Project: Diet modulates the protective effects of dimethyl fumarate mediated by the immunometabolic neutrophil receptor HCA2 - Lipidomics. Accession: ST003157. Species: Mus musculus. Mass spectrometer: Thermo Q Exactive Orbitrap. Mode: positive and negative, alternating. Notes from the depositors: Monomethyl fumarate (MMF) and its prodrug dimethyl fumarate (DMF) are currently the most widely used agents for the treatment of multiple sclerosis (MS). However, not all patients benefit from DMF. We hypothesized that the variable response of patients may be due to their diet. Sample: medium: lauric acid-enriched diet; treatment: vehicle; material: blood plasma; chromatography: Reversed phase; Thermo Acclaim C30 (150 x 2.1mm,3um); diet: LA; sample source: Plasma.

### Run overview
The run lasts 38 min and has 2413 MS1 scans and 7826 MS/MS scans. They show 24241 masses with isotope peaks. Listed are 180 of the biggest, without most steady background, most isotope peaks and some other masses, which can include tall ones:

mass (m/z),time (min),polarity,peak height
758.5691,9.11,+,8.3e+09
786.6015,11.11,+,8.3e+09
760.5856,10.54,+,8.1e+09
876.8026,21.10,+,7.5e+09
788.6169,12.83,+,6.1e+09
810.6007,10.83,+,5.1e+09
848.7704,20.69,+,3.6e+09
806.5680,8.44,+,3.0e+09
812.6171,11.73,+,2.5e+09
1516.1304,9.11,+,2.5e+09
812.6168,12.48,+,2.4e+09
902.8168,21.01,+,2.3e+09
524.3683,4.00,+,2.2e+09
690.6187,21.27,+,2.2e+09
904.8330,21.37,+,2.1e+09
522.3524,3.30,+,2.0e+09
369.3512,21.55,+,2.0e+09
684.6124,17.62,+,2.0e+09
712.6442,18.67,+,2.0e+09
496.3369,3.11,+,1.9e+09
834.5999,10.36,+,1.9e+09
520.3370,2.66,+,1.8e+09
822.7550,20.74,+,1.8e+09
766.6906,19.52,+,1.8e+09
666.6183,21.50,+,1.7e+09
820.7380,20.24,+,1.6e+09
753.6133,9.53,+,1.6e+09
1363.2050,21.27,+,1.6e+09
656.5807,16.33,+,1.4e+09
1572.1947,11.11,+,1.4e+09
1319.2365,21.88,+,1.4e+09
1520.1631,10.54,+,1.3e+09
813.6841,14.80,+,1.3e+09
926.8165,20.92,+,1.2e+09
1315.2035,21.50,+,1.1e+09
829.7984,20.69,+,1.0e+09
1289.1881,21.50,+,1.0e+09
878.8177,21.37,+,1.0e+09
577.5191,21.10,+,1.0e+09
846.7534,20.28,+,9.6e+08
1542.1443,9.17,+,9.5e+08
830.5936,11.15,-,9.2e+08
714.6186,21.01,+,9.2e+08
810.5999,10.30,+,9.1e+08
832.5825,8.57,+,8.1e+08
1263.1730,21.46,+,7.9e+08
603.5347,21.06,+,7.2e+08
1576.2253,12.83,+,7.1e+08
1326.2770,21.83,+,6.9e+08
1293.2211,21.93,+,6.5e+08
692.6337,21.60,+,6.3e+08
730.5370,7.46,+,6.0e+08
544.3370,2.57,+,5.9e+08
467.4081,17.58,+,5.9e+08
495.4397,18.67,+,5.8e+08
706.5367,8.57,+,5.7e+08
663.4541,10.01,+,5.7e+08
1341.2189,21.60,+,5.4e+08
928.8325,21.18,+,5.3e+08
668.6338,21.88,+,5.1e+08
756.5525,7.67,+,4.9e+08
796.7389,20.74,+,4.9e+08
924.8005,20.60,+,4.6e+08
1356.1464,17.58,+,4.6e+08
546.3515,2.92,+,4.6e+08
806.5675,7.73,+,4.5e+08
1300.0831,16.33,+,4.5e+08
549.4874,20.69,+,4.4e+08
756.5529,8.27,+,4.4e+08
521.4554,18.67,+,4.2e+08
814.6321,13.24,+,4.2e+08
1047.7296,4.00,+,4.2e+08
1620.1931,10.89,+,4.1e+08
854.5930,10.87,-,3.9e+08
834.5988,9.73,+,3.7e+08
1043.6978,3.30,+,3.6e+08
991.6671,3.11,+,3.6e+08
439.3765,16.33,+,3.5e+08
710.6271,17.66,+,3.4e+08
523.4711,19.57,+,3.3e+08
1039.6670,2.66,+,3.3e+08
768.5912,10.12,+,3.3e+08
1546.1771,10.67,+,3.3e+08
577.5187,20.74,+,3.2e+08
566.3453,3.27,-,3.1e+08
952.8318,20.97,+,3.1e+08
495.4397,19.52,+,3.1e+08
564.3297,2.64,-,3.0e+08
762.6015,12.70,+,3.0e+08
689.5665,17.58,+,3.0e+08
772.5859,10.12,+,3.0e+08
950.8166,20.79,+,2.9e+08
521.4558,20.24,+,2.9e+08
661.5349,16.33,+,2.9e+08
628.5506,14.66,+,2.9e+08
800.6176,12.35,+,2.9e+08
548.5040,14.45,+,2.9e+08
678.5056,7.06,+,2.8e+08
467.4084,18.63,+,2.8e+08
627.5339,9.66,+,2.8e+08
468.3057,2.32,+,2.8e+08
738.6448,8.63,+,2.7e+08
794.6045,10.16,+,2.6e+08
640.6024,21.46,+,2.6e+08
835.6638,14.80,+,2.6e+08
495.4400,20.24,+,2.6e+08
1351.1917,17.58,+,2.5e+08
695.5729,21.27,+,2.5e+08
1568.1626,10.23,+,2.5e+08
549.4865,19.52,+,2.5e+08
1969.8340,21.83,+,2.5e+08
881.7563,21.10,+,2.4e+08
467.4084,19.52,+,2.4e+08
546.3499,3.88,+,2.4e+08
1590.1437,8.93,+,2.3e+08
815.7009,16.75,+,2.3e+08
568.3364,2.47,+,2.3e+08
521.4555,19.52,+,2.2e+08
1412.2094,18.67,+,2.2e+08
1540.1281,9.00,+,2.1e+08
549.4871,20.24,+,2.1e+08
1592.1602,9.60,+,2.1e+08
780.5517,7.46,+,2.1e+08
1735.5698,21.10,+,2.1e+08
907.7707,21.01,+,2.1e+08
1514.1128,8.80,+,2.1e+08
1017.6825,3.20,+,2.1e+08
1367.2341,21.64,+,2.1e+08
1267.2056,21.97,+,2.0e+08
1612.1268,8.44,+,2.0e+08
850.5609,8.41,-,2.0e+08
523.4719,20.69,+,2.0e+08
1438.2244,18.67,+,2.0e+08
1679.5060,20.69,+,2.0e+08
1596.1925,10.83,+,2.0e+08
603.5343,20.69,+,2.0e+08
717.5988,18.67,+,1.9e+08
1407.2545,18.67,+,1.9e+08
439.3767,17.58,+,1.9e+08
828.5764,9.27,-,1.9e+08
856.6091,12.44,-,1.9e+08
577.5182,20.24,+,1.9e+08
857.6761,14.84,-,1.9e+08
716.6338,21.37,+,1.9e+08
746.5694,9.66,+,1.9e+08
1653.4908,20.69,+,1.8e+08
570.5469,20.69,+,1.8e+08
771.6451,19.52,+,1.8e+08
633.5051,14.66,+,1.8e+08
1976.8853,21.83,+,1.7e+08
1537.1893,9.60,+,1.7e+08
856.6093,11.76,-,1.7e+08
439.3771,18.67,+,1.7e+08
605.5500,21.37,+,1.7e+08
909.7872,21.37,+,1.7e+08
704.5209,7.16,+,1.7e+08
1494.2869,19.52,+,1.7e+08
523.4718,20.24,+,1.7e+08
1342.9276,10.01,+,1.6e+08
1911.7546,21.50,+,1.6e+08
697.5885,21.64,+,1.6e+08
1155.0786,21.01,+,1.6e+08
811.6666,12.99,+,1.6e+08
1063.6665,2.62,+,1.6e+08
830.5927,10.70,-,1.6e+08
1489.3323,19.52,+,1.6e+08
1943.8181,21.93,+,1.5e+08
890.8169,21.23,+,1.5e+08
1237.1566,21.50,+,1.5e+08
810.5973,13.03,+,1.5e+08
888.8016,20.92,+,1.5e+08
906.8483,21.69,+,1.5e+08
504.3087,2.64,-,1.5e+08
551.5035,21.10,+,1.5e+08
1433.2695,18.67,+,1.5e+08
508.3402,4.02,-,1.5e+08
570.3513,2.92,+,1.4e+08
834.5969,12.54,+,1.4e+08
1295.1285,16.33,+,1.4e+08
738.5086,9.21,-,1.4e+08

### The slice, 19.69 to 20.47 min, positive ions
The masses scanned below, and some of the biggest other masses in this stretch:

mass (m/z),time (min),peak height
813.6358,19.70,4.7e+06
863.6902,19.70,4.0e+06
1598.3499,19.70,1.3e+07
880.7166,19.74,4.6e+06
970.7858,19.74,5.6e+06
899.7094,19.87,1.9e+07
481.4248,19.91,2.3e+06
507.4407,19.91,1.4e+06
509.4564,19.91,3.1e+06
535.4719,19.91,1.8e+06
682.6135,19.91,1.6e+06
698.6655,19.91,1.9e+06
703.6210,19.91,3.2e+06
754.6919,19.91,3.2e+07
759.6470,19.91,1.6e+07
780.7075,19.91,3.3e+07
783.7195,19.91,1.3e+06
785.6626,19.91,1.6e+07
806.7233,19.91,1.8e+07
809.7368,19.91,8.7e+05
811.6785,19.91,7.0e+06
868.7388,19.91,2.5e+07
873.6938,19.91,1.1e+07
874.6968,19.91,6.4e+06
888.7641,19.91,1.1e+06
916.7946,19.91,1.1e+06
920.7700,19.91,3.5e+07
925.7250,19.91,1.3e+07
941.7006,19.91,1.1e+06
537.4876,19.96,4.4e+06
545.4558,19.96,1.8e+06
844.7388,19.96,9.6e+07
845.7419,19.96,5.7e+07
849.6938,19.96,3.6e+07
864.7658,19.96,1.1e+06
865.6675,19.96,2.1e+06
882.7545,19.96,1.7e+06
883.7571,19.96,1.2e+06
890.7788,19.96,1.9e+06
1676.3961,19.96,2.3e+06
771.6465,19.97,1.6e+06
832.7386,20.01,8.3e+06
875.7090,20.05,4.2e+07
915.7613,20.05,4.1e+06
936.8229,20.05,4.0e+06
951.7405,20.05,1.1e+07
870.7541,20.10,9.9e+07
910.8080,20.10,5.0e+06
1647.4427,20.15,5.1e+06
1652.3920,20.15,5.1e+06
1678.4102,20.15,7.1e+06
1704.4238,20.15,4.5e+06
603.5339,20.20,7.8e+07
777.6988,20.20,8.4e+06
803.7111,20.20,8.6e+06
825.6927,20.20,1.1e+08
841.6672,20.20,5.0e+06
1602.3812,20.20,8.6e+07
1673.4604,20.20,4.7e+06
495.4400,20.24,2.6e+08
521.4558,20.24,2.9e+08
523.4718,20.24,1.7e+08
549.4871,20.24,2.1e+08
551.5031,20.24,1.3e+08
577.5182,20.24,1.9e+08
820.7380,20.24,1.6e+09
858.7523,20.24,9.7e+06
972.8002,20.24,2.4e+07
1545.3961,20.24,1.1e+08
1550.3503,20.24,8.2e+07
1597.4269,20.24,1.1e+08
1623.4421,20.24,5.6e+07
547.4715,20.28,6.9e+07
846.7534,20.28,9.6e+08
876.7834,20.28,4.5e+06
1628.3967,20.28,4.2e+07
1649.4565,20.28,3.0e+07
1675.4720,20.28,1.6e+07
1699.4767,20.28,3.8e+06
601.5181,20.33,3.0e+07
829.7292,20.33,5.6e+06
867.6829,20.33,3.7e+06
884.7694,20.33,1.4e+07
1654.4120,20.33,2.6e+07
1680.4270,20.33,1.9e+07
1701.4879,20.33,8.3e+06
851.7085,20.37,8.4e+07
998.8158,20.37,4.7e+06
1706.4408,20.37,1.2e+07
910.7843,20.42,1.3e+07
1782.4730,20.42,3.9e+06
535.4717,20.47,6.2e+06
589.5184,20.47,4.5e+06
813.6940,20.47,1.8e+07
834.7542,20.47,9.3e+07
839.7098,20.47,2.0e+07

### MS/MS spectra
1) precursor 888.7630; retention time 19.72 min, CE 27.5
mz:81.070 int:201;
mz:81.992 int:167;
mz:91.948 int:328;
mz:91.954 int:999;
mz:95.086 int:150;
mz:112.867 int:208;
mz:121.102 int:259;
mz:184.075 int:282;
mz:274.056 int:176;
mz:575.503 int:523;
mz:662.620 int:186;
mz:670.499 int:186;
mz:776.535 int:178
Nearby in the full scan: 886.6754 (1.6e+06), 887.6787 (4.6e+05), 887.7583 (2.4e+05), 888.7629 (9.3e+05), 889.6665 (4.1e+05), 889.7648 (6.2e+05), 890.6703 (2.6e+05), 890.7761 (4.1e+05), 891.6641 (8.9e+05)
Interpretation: Composition C55H102NO7+; not identified further. This scan alone may not settle the call.

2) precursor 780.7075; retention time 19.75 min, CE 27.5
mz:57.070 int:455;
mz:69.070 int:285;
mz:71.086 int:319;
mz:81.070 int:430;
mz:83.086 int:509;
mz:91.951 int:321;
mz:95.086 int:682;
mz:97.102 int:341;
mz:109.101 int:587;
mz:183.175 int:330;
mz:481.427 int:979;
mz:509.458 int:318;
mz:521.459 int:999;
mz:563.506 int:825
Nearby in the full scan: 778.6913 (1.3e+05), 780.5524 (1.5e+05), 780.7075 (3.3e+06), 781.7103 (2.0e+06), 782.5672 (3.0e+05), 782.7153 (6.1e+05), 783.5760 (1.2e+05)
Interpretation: Level 3: TG 45:1 | C48H90O6 | [M+NH4]+. Sum composition; the individual chains are not resolved.
Peak formulas, by exact mass:
m/z 563.506 C36H67O4+
m/z 521.459 C33H61O4+
m/z 509.458 C32H61O4+
m/z 481.427 C30H57O4+
m/z 183.175 C12H23O+
m/z 109.101 C8H13+
m/z 97.102 C7H13+
m/z 95.086 C7H11+
m/z 83.086 C6H11+
m/z 81.070 C6H9+
m/z 71.086 C5H11+
m/z 69.070 C5H9+
m/z 57.070 C4H9+

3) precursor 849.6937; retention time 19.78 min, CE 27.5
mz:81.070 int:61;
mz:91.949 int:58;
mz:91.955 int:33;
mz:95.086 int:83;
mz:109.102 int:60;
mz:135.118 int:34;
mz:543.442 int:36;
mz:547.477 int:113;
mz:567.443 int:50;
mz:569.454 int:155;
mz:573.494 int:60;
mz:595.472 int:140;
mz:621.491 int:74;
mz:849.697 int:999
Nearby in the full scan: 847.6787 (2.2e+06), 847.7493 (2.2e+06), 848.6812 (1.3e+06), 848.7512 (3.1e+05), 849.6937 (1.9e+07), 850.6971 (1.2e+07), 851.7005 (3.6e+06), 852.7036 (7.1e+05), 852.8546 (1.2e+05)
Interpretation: Tentative composition C53H94NaO6+.
Peak formulas, by exact mass:
m/z 849.697 precursor
m/z 621.491 C39H66NaO4+
m/z 573.494 C37H65O4+
m/z 547.477 C35H63O4+
m/z 135.118 C10H15+
m/z 109.102 C8H13+
m/z 95.086 C7H11+
m/z 81.070 C6H9+

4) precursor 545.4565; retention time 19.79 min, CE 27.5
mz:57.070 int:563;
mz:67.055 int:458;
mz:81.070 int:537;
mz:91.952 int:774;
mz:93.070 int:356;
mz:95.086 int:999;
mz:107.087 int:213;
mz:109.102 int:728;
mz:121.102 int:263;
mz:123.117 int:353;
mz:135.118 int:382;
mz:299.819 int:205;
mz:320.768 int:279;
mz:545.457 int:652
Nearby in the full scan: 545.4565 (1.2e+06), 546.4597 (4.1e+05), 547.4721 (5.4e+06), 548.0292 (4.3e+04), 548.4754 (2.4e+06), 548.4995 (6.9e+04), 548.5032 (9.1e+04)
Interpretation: Composition C33H62NaO4+; not identified further. This ion alone may not settle the call. Estimated probability 0.94.
Peak formulas, by exact mass:
m/z 545.457 precursor
m/z 135.118 C10H15+
m/z 123.117 C9H15+
m/z 121.102 C9H13+
m/z 109.102 C8H13+
m/z 107.087 C8H11+
m/z 95.086 C7H11+
m/z 93.070 C7H9+
m/z 81.070 C6H9+
m/z 67.055 C5H7+
m/z 57.070 C4H9+

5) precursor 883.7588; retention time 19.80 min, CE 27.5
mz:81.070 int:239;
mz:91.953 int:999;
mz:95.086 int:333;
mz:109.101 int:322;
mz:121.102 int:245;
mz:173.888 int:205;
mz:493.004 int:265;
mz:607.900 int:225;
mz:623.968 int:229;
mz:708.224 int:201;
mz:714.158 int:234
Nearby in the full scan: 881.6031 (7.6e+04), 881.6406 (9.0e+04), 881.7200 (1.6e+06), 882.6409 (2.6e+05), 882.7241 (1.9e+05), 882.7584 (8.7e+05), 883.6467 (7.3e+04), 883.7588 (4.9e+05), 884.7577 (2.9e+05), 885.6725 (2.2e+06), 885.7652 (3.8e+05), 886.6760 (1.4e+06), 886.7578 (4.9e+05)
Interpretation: Tentative composition C56H100NO6+. The selected precursor is its M+1 isotope peak.

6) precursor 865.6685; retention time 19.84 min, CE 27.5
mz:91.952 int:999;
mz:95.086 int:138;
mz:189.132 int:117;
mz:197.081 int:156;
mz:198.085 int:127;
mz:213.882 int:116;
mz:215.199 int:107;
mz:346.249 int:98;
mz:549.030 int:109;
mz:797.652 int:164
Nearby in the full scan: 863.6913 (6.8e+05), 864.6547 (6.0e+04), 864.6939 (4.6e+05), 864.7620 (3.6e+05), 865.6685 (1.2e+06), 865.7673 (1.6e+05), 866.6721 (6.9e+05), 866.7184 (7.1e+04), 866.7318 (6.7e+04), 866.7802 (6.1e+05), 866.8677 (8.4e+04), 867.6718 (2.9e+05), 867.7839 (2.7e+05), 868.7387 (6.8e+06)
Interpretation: Elutes with scan 3, and together they fit one molecule, C53H94O6, as [M+Na]+ there and [M+K]+ here. The ion is then C53H94KO6+.

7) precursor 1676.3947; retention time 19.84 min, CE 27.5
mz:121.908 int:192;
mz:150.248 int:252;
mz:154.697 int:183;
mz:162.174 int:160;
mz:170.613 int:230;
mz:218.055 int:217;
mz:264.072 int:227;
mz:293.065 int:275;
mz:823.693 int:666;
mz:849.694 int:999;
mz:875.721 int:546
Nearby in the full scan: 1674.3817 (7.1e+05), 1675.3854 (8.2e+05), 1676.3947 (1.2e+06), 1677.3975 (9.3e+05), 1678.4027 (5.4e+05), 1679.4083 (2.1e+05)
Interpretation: Appears at about the same time as scan 3, and the two masses fit one molecule, C53H94O6, as [M+Na]+ there and [2M+Na]+ here. So this ion is probably C106H188NaO12+.

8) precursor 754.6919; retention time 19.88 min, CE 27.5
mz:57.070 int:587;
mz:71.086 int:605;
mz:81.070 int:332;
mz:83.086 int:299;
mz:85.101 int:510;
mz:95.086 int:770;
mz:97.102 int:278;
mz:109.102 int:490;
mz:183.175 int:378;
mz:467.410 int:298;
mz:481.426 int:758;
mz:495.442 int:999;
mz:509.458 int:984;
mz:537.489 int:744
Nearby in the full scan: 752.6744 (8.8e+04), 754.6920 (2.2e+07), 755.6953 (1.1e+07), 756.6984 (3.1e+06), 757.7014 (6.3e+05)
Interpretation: Lipid: TG 43:0 (C46H88O6, [M+NH4]+).
Peak formulas, by exact mass:
m/z 537.489 C34H65O4+
m/z 509.458 C32H61O4+
m/z 495.442 C31H59O4+
m/z 481.426 C30H57O4+
m/z 467.410 C29H55O4+
m/z 183.175 C12H23O+
m/z 109.102 C8H13+
m/z 97.102 C7H13+
m/z 95.086 C7H11+
m/z 85.101 C6H13+
m/z 83.086 C6H11+
m/z 81.070 C6H9+
m/z 71.086 C5H11+
m/z 57.070 C4H9+

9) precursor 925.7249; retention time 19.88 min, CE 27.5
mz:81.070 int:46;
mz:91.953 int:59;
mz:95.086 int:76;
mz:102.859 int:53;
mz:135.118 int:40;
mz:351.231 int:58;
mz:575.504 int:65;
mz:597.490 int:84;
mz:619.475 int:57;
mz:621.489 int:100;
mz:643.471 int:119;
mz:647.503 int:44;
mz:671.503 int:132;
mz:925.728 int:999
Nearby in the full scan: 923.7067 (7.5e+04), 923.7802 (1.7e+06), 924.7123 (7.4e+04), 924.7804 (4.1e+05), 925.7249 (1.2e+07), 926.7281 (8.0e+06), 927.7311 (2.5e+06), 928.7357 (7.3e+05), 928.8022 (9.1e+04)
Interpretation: Tentative composition C59H98NaO6+.
Peak formulas, by exact mass:
m/z 925.728 precursor
m/z 135.118 C10H15+
m/z 95.086 C7H11+
m/z 81.070 C6H9+

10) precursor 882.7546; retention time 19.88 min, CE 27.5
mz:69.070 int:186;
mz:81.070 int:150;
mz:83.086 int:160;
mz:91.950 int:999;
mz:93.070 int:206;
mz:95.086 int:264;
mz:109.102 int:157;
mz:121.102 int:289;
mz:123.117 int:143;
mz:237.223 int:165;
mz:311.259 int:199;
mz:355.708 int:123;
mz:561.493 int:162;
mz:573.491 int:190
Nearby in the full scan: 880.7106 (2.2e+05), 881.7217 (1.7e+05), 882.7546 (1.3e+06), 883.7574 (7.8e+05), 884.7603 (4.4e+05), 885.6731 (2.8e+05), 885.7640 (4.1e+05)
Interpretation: Tentative composition C56H100NO6+. Estimated probability 0.71.
Peak formulas, by exact mass:
m/z 573.491 C37H65O4+
m/z 311.259 C19H35O3+
m/z 237.223 C16H29O+
m/z 123.117 C9H15+
m/z 121.102 C9H13+
m/z 109.102 C8H13+
m/z 95.086 C7H11+
m/z 93.070 C7H9+
m/z 83.086 C6H11+
m/z 81.070 C6H9+
m/z 69.070 C5H9+

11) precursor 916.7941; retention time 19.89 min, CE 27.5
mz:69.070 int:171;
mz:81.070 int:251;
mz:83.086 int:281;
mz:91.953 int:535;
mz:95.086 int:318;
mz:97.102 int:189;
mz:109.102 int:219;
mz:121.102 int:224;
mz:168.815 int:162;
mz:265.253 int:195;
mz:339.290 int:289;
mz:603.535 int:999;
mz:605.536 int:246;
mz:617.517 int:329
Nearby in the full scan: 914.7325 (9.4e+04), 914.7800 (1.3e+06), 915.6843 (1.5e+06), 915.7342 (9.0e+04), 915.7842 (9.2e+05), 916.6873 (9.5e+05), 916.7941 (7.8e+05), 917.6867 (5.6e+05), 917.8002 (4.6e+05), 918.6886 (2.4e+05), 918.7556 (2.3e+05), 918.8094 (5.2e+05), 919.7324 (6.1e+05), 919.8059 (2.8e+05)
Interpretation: Tentative composition C57H104NO7+. The spectrum may be mixed.

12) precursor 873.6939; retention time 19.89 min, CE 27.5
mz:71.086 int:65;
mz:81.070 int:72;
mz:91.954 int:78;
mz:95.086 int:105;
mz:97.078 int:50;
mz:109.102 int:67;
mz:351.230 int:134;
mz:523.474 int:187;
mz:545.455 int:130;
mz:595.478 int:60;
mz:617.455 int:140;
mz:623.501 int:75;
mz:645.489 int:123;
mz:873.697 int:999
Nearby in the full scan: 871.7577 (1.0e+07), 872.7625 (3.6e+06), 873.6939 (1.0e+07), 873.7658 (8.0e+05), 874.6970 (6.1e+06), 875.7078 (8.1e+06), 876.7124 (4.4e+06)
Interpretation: Tentative composition C55H94NaO6+.
Peak formulas, by exact mass:
m/z 873.697 precursor
m/z 645.489 C41H66NaO4+
m/z 617.455 C39H62NaO4+
m/z 595.478 C39H63O4+
m/z 109.102 C8H13+
m/z 95.086 C7H11+
m/z 81.070 C6H9+
m/z 71.086 C5H11+

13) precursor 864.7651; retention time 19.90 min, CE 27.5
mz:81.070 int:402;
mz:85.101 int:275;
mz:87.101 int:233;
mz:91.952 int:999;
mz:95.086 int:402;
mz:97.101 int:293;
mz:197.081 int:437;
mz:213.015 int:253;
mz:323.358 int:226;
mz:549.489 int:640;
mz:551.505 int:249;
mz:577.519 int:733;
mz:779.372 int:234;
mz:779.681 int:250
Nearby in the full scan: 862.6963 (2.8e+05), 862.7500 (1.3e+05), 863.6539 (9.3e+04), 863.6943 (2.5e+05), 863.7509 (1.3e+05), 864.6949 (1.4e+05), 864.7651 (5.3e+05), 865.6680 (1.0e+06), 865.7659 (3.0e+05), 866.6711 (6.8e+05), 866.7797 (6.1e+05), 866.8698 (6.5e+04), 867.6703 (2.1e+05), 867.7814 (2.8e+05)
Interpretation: Tentative composition C53H102NO7+. The call may need more than this one scan. Estimated probability 0.74.
Peak formulas, by exact mass:
m/z 779.681 C48H91O7+ (C5H11N lost)
m/z 577.519 C37H69O4+
m/z 551.505 C35H67O4+
m/z 549.489 C35H65O4+
m/z 197.081 C10H13O4+
m/z 97.101 C7H13+
m/z 95.086 C7H11+
m/z 85.101 C6H13+
m/z 81.070 C6H9+

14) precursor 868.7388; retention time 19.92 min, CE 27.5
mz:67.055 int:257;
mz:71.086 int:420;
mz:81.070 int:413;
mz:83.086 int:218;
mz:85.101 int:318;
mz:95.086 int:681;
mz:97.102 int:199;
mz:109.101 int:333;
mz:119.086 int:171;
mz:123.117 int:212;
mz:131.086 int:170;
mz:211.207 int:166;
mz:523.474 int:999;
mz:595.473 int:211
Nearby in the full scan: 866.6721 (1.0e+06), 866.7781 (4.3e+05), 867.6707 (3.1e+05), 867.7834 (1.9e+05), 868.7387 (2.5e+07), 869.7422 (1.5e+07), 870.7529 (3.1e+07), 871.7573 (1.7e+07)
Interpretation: triacylglycerol; TG 52:6; C55H94O6; [M+NH4]+. Sum composition; the individual chains are not resolved.
Peak formulas, by exact mass:
m/z 595.473 C39H63O4+
m/z 523.474 C33H63O4+
m/z 211.207 C14H27O+
m/z 131.086 C10H11+
m/z 123.117 C9H15+
m/z 119.086 C9H11+
m/z 109.101 C8H13+
m/z 97.102 C7H13+
m/z 95.086 C7H11+
m/z 85.101 C6H13+
m/z 83.086 C6H11+
m/z 81.070 C6H9+
m/z 71.086 C5H11+
m/z 67.055 C5H7+

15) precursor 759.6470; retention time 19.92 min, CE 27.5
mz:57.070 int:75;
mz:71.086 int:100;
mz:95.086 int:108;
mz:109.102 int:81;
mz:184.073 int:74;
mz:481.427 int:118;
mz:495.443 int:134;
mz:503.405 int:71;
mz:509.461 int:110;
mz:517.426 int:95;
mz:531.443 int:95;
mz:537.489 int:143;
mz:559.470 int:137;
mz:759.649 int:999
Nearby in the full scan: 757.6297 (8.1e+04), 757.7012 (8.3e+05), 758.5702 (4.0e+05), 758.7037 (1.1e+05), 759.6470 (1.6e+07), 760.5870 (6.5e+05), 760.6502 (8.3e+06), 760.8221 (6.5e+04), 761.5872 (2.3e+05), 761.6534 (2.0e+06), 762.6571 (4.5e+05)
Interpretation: Elutes with scan 8, and the two masses fit one molecule, C46H88O6, as [M+NH4]+ there and [M+Na]+ here. From this scan alone: By mass alone: 109.102 C8H13+, 95.086 C7H11+, 71.086 C5H11+, 57.070 C4H9+. Tentative formulas, best first: C43H87N2O8+, score 0.24. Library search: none.

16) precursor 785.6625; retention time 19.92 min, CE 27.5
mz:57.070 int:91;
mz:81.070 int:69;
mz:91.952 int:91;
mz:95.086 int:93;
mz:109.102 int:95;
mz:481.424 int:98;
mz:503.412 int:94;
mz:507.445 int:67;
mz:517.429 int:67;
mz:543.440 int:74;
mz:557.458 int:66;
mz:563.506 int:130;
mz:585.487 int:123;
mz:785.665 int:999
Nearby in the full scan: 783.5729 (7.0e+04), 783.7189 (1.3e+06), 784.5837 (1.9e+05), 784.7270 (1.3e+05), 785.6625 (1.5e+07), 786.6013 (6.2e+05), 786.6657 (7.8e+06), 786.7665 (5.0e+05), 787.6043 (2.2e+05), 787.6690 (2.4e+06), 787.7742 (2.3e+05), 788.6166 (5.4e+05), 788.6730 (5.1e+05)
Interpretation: Appears at about the same time as scan 2, and the two masses fit one molecule, C48H90O6, as [M+NH4]+ there and [M+Na]+ here. From this scan alone: By mass alone: 109.102 C8H13+, 95.086 C7H11+, 81.070 C6H9+, 57.070 C4H9+. No formula scored well. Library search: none.

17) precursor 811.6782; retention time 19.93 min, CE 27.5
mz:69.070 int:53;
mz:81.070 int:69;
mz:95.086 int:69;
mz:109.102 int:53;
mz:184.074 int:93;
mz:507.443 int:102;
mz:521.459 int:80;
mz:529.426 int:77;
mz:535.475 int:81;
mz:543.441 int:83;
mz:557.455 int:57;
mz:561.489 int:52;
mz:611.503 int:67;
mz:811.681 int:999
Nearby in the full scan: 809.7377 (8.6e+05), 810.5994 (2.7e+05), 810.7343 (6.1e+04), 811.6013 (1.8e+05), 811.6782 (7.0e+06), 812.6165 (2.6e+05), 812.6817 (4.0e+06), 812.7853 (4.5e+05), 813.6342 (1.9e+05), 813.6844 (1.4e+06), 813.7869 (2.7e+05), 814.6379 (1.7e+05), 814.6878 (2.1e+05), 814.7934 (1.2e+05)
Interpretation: By mass alone: 109.102 C8H13+, 95.086 C7H11+, 81.070 C6H9+, 69.070 C5H9+. No formula scored well. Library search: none.

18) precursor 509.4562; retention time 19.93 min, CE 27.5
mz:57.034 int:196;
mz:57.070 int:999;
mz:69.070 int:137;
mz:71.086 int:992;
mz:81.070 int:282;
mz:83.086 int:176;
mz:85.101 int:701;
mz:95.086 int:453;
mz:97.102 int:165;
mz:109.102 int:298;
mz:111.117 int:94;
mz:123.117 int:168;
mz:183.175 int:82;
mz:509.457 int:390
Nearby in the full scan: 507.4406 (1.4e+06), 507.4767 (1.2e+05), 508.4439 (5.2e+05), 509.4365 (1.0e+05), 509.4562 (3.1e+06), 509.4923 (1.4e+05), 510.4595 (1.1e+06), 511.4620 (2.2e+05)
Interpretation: Appears at about the same time as scan 2, which has this ion among its fragments, so it may be a piece formed before the scan. Without that clue: Tentative composition C32H61O4+.
Peak formulas, by exact mass:
m/z 509.457 precursor
m/z 183.175 C12H23O+
m/z 123.117 C9H15+
m/z 111.117 C8H15+
m/z 109.102 C8H13+
m/z 97.102 C7H13+
m/z 95.086 C7H11+
m/z 85.101 C6H13+
m/z 83.086 C6H11+
m/z 81.070 C6H9+
m/z 71.086 C5H11+
m/z 69.070 C5H9+
m/z 57.070 C4H9+
m/z 57.034 C3H5O+

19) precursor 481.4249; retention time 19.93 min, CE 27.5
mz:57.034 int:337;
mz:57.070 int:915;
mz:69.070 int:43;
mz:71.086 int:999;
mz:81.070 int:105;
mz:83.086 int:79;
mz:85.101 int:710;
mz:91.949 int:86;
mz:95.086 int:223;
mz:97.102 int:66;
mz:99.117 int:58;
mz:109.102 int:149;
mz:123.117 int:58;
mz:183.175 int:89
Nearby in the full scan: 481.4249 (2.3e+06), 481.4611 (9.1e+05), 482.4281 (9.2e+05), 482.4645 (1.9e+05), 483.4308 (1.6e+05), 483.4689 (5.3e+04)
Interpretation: Appears at about the same time as scan 8, whose fragments include this mass, so it may be a piece formed before the scan. From this scan alone: Tentative composition C30H57O4+.
Peak formulas, by exact mass:
m/z 183.175 C12H23O+
m/z 123.117 C9H15+
m/z 109.102 C8H13+
m/z 99.117 C7H15+
m/z 97.102 C7H13+
m/z 95.086 C7H11+
m/z 85.101 C6H13+
m/z 83.086 C6H11+
m/z 81.070 C6H9+
m/z 71.086 C5H11+
m/z 69.070 C5H9+
m/z 57.070 C4H9+
m/z 57.034 C3H5O+

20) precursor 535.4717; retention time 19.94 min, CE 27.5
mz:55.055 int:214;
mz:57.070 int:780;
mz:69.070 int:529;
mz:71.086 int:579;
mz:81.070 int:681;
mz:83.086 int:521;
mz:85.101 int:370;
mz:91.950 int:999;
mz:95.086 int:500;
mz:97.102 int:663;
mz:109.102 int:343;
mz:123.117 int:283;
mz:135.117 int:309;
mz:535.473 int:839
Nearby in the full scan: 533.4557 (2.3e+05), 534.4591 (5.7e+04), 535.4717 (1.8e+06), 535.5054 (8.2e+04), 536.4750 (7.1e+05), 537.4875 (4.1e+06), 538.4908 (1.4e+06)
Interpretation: Composition C34H63O4+; not identified further. Estimated probability 1.00. Likely class: Glycerolipids.
Peak formulas, by exact mass:
m/z 535.473 precursor
m/z 135.117 C10H15+
m/z 123.117 C9H15+
m/z 109.102 C8H13+
m/z 97.102 C7H13+
m/z 95.086 C7H11+
m/z 85.101 C6H13+
m/z 83.086 C6H11+
m/z 81.070 C6H9+
m/z 71.086 C5H11+
m/z 69.070 C5H9+
m/z 57.070 C4H9+
m/z 55.055 C4H7+

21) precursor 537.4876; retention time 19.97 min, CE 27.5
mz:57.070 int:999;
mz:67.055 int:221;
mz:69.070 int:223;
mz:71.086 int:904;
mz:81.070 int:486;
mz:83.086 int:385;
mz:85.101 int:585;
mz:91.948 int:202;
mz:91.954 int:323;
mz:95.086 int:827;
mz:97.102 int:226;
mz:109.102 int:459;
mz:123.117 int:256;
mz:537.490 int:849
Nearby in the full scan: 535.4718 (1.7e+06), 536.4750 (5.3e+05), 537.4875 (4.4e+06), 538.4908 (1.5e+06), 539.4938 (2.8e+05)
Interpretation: Elutes with scan 8, whose fragments include this mass, so it may be a piece broken off in the ion source. From this scan alone: Tentative composition C34H65O4+.
Peak formulas, by exact mass:
m/z 537.490 precursor
m/z 123.117 C9H15+
m/z 109.102 C8H13+
m/z 97.102 C7H13+
m/z 95.086 C7H11+
m/z 85.101 C6H13+
m/z 83.086 C6H11+
m/z 81.070 C6H9+
m/z 71.086 C5H11+
m/z 69.070 C5H9+
m/z 67.055 C5H7+
m/z 57.070 C4H9+

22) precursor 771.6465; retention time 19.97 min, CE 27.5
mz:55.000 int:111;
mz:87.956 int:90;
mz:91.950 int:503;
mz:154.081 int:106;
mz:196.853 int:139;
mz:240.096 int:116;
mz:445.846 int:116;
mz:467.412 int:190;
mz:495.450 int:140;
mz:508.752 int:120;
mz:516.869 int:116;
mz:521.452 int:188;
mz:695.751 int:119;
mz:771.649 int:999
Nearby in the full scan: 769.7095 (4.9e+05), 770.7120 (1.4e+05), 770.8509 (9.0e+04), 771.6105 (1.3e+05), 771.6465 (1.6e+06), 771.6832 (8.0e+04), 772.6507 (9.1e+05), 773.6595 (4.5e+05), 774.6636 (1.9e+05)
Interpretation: Composition C47H88NaO6+; not identified further. This ion alone may not settle the call.

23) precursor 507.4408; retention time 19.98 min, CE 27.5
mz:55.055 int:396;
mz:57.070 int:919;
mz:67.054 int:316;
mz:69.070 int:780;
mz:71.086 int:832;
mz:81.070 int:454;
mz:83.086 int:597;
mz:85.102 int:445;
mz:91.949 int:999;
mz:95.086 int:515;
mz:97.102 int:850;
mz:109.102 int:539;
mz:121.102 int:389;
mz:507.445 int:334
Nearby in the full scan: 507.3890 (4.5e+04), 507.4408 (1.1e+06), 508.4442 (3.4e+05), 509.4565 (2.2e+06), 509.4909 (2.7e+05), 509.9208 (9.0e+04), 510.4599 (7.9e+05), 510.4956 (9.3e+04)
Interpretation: By mass alone: 121.102 C9H13+, 109.102 C8H13+, 97.102 C7H13+, 95.086 C7H11+, 85.102 C6H13+, 83.086 C6H11+, 81.070 C6H9+, 71.086 C5H11+, 69.070 C5H9+, 67.054 C5H7+, 57.070 C4H9+, 55.055 C4H7+. No formula scored well. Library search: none.

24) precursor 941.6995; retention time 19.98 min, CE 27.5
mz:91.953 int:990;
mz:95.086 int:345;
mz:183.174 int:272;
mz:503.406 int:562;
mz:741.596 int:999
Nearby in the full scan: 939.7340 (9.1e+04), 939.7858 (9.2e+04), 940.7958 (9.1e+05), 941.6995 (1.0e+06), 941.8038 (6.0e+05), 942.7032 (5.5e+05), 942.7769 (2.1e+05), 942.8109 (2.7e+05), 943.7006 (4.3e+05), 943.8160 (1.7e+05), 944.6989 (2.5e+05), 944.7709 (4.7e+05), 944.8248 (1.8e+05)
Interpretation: Comes out with scan 9, and the two masses fit one molecule, C59H98O6, as [M+Na]+ there and [M+K]+ here. That would make the ion C59H98KO6+.
Peak formulas, by exact mass:
m/z 741.596 C49H82KO2+
m/z 503.406 C34H56K+
m/z 183.174 C12H23O+
m/z 95.086 C7H11+

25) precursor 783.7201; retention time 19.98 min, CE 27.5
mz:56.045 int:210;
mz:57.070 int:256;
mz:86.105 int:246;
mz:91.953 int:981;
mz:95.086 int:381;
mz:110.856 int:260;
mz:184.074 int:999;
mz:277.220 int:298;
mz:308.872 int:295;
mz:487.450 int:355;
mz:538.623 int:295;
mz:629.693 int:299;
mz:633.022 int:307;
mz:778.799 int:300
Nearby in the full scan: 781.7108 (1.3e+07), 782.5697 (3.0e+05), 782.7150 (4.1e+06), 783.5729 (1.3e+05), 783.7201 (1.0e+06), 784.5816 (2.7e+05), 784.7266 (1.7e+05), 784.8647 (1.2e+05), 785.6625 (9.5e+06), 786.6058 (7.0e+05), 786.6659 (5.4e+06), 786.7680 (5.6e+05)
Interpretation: By mass alone: 95.086 C7H11+, 57.070 C4H9+. No formula scored well. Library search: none.

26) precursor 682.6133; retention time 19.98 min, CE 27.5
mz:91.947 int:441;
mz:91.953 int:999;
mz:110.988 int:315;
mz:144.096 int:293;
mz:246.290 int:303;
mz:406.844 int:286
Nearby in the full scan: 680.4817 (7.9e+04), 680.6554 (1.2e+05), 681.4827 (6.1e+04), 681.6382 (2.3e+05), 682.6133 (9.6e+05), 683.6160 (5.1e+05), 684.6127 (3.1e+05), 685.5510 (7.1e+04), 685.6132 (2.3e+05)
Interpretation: Likely inorganic or metal-containing ion. Estimated probability 0.65.

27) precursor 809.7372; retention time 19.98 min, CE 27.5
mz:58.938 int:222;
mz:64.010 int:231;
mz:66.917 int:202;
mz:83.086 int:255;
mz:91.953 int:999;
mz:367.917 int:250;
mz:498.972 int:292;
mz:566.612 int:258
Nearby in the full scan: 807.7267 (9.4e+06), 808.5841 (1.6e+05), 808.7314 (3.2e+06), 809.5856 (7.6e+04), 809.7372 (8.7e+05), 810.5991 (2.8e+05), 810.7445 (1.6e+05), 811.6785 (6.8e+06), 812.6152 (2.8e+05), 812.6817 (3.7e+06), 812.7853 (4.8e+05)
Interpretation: Tentative composition C49H97N2O6+. This ion alone may not settle the call. Much of the strong signal is not assigned to this ion.

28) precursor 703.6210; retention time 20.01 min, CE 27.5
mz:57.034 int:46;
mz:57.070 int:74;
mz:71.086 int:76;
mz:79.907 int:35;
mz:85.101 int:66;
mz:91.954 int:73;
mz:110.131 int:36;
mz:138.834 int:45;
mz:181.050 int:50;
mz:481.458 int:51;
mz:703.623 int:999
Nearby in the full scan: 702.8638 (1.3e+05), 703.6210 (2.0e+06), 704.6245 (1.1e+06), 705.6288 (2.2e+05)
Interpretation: Tentative composition C43H84NaO5+. This ion alone may not settle the call.

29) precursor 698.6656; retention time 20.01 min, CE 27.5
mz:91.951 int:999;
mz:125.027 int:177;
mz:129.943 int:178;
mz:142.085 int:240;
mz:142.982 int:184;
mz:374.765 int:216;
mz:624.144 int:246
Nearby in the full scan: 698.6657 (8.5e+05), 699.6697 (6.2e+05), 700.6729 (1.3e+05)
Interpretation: Likely inorganic or metal-containing ion. Estimated probability 0.65.

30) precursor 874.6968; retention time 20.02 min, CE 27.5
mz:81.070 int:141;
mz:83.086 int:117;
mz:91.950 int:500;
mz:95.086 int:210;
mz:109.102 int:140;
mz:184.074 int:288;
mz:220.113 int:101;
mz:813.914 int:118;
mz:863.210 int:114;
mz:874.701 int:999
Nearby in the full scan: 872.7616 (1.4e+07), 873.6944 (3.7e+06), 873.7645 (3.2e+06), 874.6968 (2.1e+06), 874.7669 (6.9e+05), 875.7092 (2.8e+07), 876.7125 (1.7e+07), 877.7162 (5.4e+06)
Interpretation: By mass alone: 109.102 C8H13+, 95.086 C7H11+, 83.086 C6H11+, 81.070 C6H9+. No formula scored well. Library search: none.

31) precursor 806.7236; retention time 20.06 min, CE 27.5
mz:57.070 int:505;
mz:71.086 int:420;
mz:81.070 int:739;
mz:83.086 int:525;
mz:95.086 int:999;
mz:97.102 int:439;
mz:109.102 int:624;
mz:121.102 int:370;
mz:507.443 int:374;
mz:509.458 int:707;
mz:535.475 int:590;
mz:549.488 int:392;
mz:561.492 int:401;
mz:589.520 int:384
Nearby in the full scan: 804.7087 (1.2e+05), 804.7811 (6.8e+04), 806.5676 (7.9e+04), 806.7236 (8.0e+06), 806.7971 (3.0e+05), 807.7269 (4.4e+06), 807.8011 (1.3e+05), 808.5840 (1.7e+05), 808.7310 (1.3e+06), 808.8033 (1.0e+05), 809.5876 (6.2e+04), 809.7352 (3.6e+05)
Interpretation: [M+NH4]+ of TG 47:2, C50H92O6 (rule-based lipid annotation).
Peak formulas, by exact mass:
m/z 589.520 C38H69O4+
m/z 561.492 C36H65O4+
m/z 549.488 C35H65O4+
m/z 535.475 C34H63O4+
m/z 509.458 C32H61O4+
m/z 507.443 C32H59O4+
m/z 121.102 C9H13+
m/z 109.102 C8H13+
m/z 97.102 C7H13+
m/z 95.086 C7H11+
m/z 83.086 C6H11+
m/z 81.070 C6H9+
m/z 71.086 C5H11+
m/z 57.070 C4H9+

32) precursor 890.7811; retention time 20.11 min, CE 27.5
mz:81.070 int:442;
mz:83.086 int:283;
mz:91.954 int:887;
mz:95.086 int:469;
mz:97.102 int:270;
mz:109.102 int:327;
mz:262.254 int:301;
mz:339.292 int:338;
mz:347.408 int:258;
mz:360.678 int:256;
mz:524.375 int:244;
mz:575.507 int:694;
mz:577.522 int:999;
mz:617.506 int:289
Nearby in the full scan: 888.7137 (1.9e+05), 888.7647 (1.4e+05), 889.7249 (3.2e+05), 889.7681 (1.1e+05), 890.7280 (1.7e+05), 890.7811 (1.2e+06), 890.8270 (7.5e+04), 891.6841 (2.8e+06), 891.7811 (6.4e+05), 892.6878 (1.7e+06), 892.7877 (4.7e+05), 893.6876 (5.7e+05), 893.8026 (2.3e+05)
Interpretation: Tentative composition C55H104NO7+. The call may need more than this one scan. Estimated probability 0.80.
Peak formulas, by exact mass:
m/z 577.522 C37H69O4+
m/z 575.507 C37H67O4+
m/z 339.292 C21H39O3+
m/z 262.254 C18H32N+
m/z 109.102 C8H13+
m/z 97.102 C7H13+
m/z 95.086 C7H11+
m/z 83.086 C6H11+
m/z 81.070 C6H9+

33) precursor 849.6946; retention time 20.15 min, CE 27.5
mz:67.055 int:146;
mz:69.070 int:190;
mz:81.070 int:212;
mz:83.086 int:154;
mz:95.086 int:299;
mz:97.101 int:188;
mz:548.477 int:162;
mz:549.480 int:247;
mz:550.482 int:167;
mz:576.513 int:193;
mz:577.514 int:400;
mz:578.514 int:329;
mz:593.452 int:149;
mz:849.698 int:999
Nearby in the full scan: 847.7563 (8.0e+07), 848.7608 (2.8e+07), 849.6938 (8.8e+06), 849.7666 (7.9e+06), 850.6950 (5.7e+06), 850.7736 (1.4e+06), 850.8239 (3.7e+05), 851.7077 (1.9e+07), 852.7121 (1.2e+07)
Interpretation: Likely formula C53H94O6 ([M+Na]+, ion C53H94NaO6+). Estimated probability 0.86. Likely class: Glycerolipids. This scan alone may not settle the call.
Peak formulas, by exact mass:
m/z 849.698 precursor
m/z 593.452 C37H62NaO4+
m/z 577.514 C35H70NaO4+
m/z 97.101 C7H13+
m/z 95.086 C7H11+
m/z 83.086 C6H11+
m/z 81.070 C6H9+
m/z 69.070 C5H9+
m/z 67.055 C5H7+

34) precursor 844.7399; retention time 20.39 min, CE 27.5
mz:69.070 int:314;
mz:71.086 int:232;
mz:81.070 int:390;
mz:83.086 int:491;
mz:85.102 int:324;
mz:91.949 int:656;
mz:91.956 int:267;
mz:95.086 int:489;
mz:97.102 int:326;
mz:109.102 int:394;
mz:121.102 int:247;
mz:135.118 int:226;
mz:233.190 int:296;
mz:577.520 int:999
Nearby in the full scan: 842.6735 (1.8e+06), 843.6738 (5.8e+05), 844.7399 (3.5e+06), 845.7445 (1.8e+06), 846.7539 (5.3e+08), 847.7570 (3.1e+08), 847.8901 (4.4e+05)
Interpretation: This mass peaks at the same time as that of scan 33, and together they fit one molecule, C53H94O6, as [M+Na]+ there and [M+NH4]+ here. So this ion is probably C53H98NO6+.
Peak formulas, by exact mass:
m/z 577.520 C37H69O4+
m/z 233.190 C16H25O+
m/z 135.118 C10H15+
m/z 121.102 C9H13+
m/z 109.102 C8H13+
m/z 97.102 C7H13+
m/z 95.086 C7H11+
m/z 85.102 C6H13+
m/z 83.086 C6H11+
m/z 81.070 C6H9+
m/z 71.086 C5H11+
m/z 69.070 C5H9+

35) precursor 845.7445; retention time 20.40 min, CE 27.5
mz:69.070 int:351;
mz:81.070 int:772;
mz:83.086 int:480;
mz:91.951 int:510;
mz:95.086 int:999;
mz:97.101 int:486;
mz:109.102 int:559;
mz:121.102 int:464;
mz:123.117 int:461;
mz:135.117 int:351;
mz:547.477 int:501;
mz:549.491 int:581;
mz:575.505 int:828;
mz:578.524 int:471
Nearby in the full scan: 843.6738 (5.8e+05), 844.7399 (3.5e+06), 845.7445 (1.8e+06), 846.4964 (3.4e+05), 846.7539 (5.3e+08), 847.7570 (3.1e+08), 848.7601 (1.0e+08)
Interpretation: Tentative composition C53H98NO6+.

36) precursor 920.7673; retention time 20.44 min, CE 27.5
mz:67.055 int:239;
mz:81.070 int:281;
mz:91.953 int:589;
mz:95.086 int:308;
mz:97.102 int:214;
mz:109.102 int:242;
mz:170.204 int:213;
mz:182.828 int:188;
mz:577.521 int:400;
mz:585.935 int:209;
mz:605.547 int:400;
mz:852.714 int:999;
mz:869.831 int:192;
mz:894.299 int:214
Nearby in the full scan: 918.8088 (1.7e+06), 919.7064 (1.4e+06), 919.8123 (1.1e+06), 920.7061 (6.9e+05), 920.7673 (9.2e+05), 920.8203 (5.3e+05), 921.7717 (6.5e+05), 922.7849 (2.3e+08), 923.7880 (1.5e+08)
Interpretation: This mass peaks at the same time as that of scan 9, and together they fit one molecule, C59H98O6, as [M+Na]+ there and [M+NH4]+ here. Going by this scan only: Composition C57H103NNaO6+; not identified further. This ion alone may not settle the call. Estimated probability 0.97. The spectrum may be mixed.
Peak formulas, by exact mass:
m/z 109.102 C8H13+
m/z 97.102 C7H13+
m/z 95.086 C7H11+
m/z 81.070 C6H9+
m/z 67.055 C5H7+

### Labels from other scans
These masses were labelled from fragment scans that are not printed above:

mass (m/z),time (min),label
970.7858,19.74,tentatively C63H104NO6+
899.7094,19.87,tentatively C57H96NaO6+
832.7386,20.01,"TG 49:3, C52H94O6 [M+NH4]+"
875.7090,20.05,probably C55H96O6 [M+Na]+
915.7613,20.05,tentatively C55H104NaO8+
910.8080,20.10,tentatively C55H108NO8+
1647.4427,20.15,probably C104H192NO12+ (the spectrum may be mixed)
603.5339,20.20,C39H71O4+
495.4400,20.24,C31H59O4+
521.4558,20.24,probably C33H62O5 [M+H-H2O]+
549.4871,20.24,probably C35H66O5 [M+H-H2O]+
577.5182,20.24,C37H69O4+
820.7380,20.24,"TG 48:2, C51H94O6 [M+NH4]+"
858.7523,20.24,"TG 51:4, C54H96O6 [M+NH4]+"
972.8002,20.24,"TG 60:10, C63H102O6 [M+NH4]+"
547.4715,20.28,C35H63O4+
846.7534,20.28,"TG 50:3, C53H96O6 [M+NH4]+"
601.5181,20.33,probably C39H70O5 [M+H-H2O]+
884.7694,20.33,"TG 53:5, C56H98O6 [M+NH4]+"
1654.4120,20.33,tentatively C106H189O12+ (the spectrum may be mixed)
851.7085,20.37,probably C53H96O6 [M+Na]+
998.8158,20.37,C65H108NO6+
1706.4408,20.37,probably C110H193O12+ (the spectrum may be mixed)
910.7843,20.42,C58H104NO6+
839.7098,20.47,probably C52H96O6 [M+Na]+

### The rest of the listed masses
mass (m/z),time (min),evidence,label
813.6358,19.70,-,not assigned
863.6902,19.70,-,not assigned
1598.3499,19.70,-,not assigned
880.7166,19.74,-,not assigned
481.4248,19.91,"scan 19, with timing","C30H57O4+, probably an in-source fragment of the molecule that gives 754.6919 (TG 43:0)"
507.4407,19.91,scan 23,not assigned
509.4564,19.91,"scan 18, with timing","C32H61O4+, probably an in-source fragment of the molecule that gives 780.7075 (TG 45:1)"
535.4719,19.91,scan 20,C34H63O4+
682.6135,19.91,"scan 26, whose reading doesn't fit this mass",not assigned
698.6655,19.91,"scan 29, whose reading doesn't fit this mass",not assigned
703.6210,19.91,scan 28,tentatively C43H84NaO5+
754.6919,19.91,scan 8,"TG 43:0, C46H88O6 [M+NH4]+"
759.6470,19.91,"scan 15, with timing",probably [M+Na]+ of the molecule that gives 754.6919 (TG 43:0)
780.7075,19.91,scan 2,"TG 45:1, C48H90O6 [M+NH4]+"
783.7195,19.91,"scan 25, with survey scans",probably an isotope peak of 780.7075
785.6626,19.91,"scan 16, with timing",probably [M+Na]+ of the molecule that gives 780.7075 (TG 45:1)
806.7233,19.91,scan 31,"TG 47:2, C50H92O6 [M+NH4]+"
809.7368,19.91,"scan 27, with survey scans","probably an isotope peak of 806.7233, and not the ion that its scan alone suggests"
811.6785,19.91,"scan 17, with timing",probably [M+Na]+ of the molecule that gives 806.7233 (TG 47:2)
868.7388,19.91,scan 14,"TG 52:6, C55H94O6 [M+NH4]+"
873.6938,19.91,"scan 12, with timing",probably [M+Na]+ of the molecule that gives 868.7388 (TG 52:6)
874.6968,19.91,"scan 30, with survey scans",probably an isotope peak of 873.6938
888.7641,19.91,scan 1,probably C55H102NO7+
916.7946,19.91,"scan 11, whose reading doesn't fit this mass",not assigned
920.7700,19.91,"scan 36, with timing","probably C57H103NNaO6+ (the spectrum may be mixed), though it may just be [M+NH4]+ of the molecule that gives 925.7250 (tentatively C59H98O6)"
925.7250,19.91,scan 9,"tentatively C59H98NaO6+, which with 941.7006 fits [M+Na]+ of C59H98O6"
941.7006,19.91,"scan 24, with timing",probably [M+K]+ of the molecule that gives 925.7250 (tentatively C59H98O6)
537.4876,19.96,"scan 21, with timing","C34H65O4+, probably an in-source fragment of the molecule that gives 754.6919 (TG 43:0)"
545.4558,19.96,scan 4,probably C33H62NaO4+
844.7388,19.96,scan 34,probably C53H94O6 [M+NH4]+
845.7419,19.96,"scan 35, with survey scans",probably an isotope peak of 844.7388
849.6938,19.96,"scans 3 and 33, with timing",probably [M+Na]+ of the molecule that gives 844.7388 (C53H94O6)
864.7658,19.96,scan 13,tentatively C53H102NO7+
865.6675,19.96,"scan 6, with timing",probably [M+K]+ of the molecule that gives 844.7388 (C53H94O6)
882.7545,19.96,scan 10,tentatively C56H100NO6+
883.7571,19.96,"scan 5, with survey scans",probably an isotope peak of 882.7545
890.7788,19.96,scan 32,tentatively C55H104NO7+
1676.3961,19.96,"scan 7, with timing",probably [2M+Na]+ of the molecule that gives 844.7388 (C53H94O6)
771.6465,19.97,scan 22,probably C47H88NaO6+
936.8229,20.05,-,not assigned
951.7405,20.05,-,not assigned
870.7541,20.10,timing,probably [M+NH4]+ of the molecule that gives 875.7090 (C55H96O6)
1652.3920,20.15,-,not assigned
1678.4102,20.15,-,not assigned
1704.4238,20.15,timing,probably [2M+Na]+ of the molecule that gives 858.7523 (TG 51:4)
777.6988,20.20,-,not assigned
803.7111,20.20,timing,probably [M+H]+ of the molecule that gives 820.7380 (TG 48:2)
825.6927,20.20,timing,probably [M+Na]+ of the molecule that gives 820.7380 (TG 48:2)
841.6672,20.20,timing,probably [M+K]+ of the molecule that gives 820.7380 (TG 48:2)
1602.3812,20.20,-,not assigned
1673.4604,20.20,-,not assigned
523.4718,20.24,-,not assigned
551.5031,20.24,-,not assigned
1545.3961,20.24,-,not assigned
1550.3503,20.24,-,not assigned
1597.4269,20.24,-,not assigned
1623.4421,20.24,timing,probably [2M+NH4]+ of the molecule that gives 820.7380 (TG 48:2)
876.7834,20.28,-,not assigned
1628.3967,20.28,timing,probably [2M+Na]+ of the molecule that gives 820.7380 (TG 48:2)
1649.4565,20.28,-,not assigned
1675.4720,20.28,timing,probably [2M+NH4]+ of the molecule that gives 846.7534 (TG 50:3)
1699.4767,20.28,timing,probably [2M+NH4]+ of the molecule that gives 858.7523 (TG 51:4)
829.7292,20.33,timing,probably [M+H]+ of the molecule that gives 846.7534 (TG 50:3)
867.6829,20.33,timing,probably [M+K]+ of the molecule that gives 846.7534 (TG 50:3)
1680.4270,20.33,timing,probably [2M+Na]+ of the molecule that gives 846.7534 (TG 50:3)
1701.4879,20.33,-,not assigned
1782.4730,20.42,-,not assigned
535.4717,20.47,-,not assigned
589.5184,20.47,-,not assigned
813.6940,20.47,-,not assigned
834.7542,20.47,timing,probably [M+NH4]+ of the molecule that gives 839.7098 (C52H96O6)

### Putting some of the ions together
- At 19.91 min, 3 masses probably come from one molecule, TG 45:1 (C48H90O6): 780.7075 [M+NH4]+, 785.6626 [M+Na]+ and 509.4564 fragment.
- At 19.91 min, 4 masses probably come from one molecule, TG 43:0 (C46H88O6): 754.6919 [M+NH4]+, 759.6470 [M+Na]+, 481.4248 fragment and 537.4876 fragment.
- At 19.91 min, 2 masses probably come from one molecule, TG 52:6 (C55H94O6): 868.7388 [M+NH4]+ and 873.6938 [M+Na]+.
- At 19.91 min, 2 masses probably come from one molecule, TG 47:2 (C50H92O6): 806.7233 [M+NH4]+ and 811.6785 [M+Na]+.
- At 19.91 min, 2 masses probably come from one molecule, C59H98O6: 925.7250 [M+Na]+ and 941.7006 [M+K]+.
- At 19.96 min, 4 masses probably come from one molecule, C53H94O6: 844.7388 [M+NH4]+, 849.6938 [M+Na]+, 865.6675 [M+K]+ and 1676.3961 [2M+Na]+.
- At 20.05 min, 2 masses probably come from one molecule, C55H96O6: 875.7090 [M+Na]+ and 870.7541 [M+NH4]+.
- At 20.24 min, 6 masses probably come from one molecule, TG 48:2 (C51H94O6): 820.7380 [M+NH4]+, 803.7111 [M+H]+, 825.6927 [M+Na]+, 841.6672 [M+K]+, 1628.3967 [2M+Na]+ and 1623.4421 [2M+NH4]+.
- At 20.24 min, 3 masses probably come from one molecule, TG 51:4 (C54H96O6): 858.7523 [M+NH4]+, 1704.4238 [2M+Na]+ and 1699.4767 [2M+NH4]+.
- At 20.28 min, 5 masses probably come from one molecule, TG 50:3 (C53H96O6): 846.7534 [M+NH4]+, 829.7292 [M+H]+, 867.6829 [M+K]+, 1680.4270 [2M+Na]+ and 1675.4720 [2M+NH4]+.
- At 20.47 min, 2 masses probably come from one molecule, C52H96O6: 839.7098 [M+Na]+ and 834.7542 [M+NH4]+.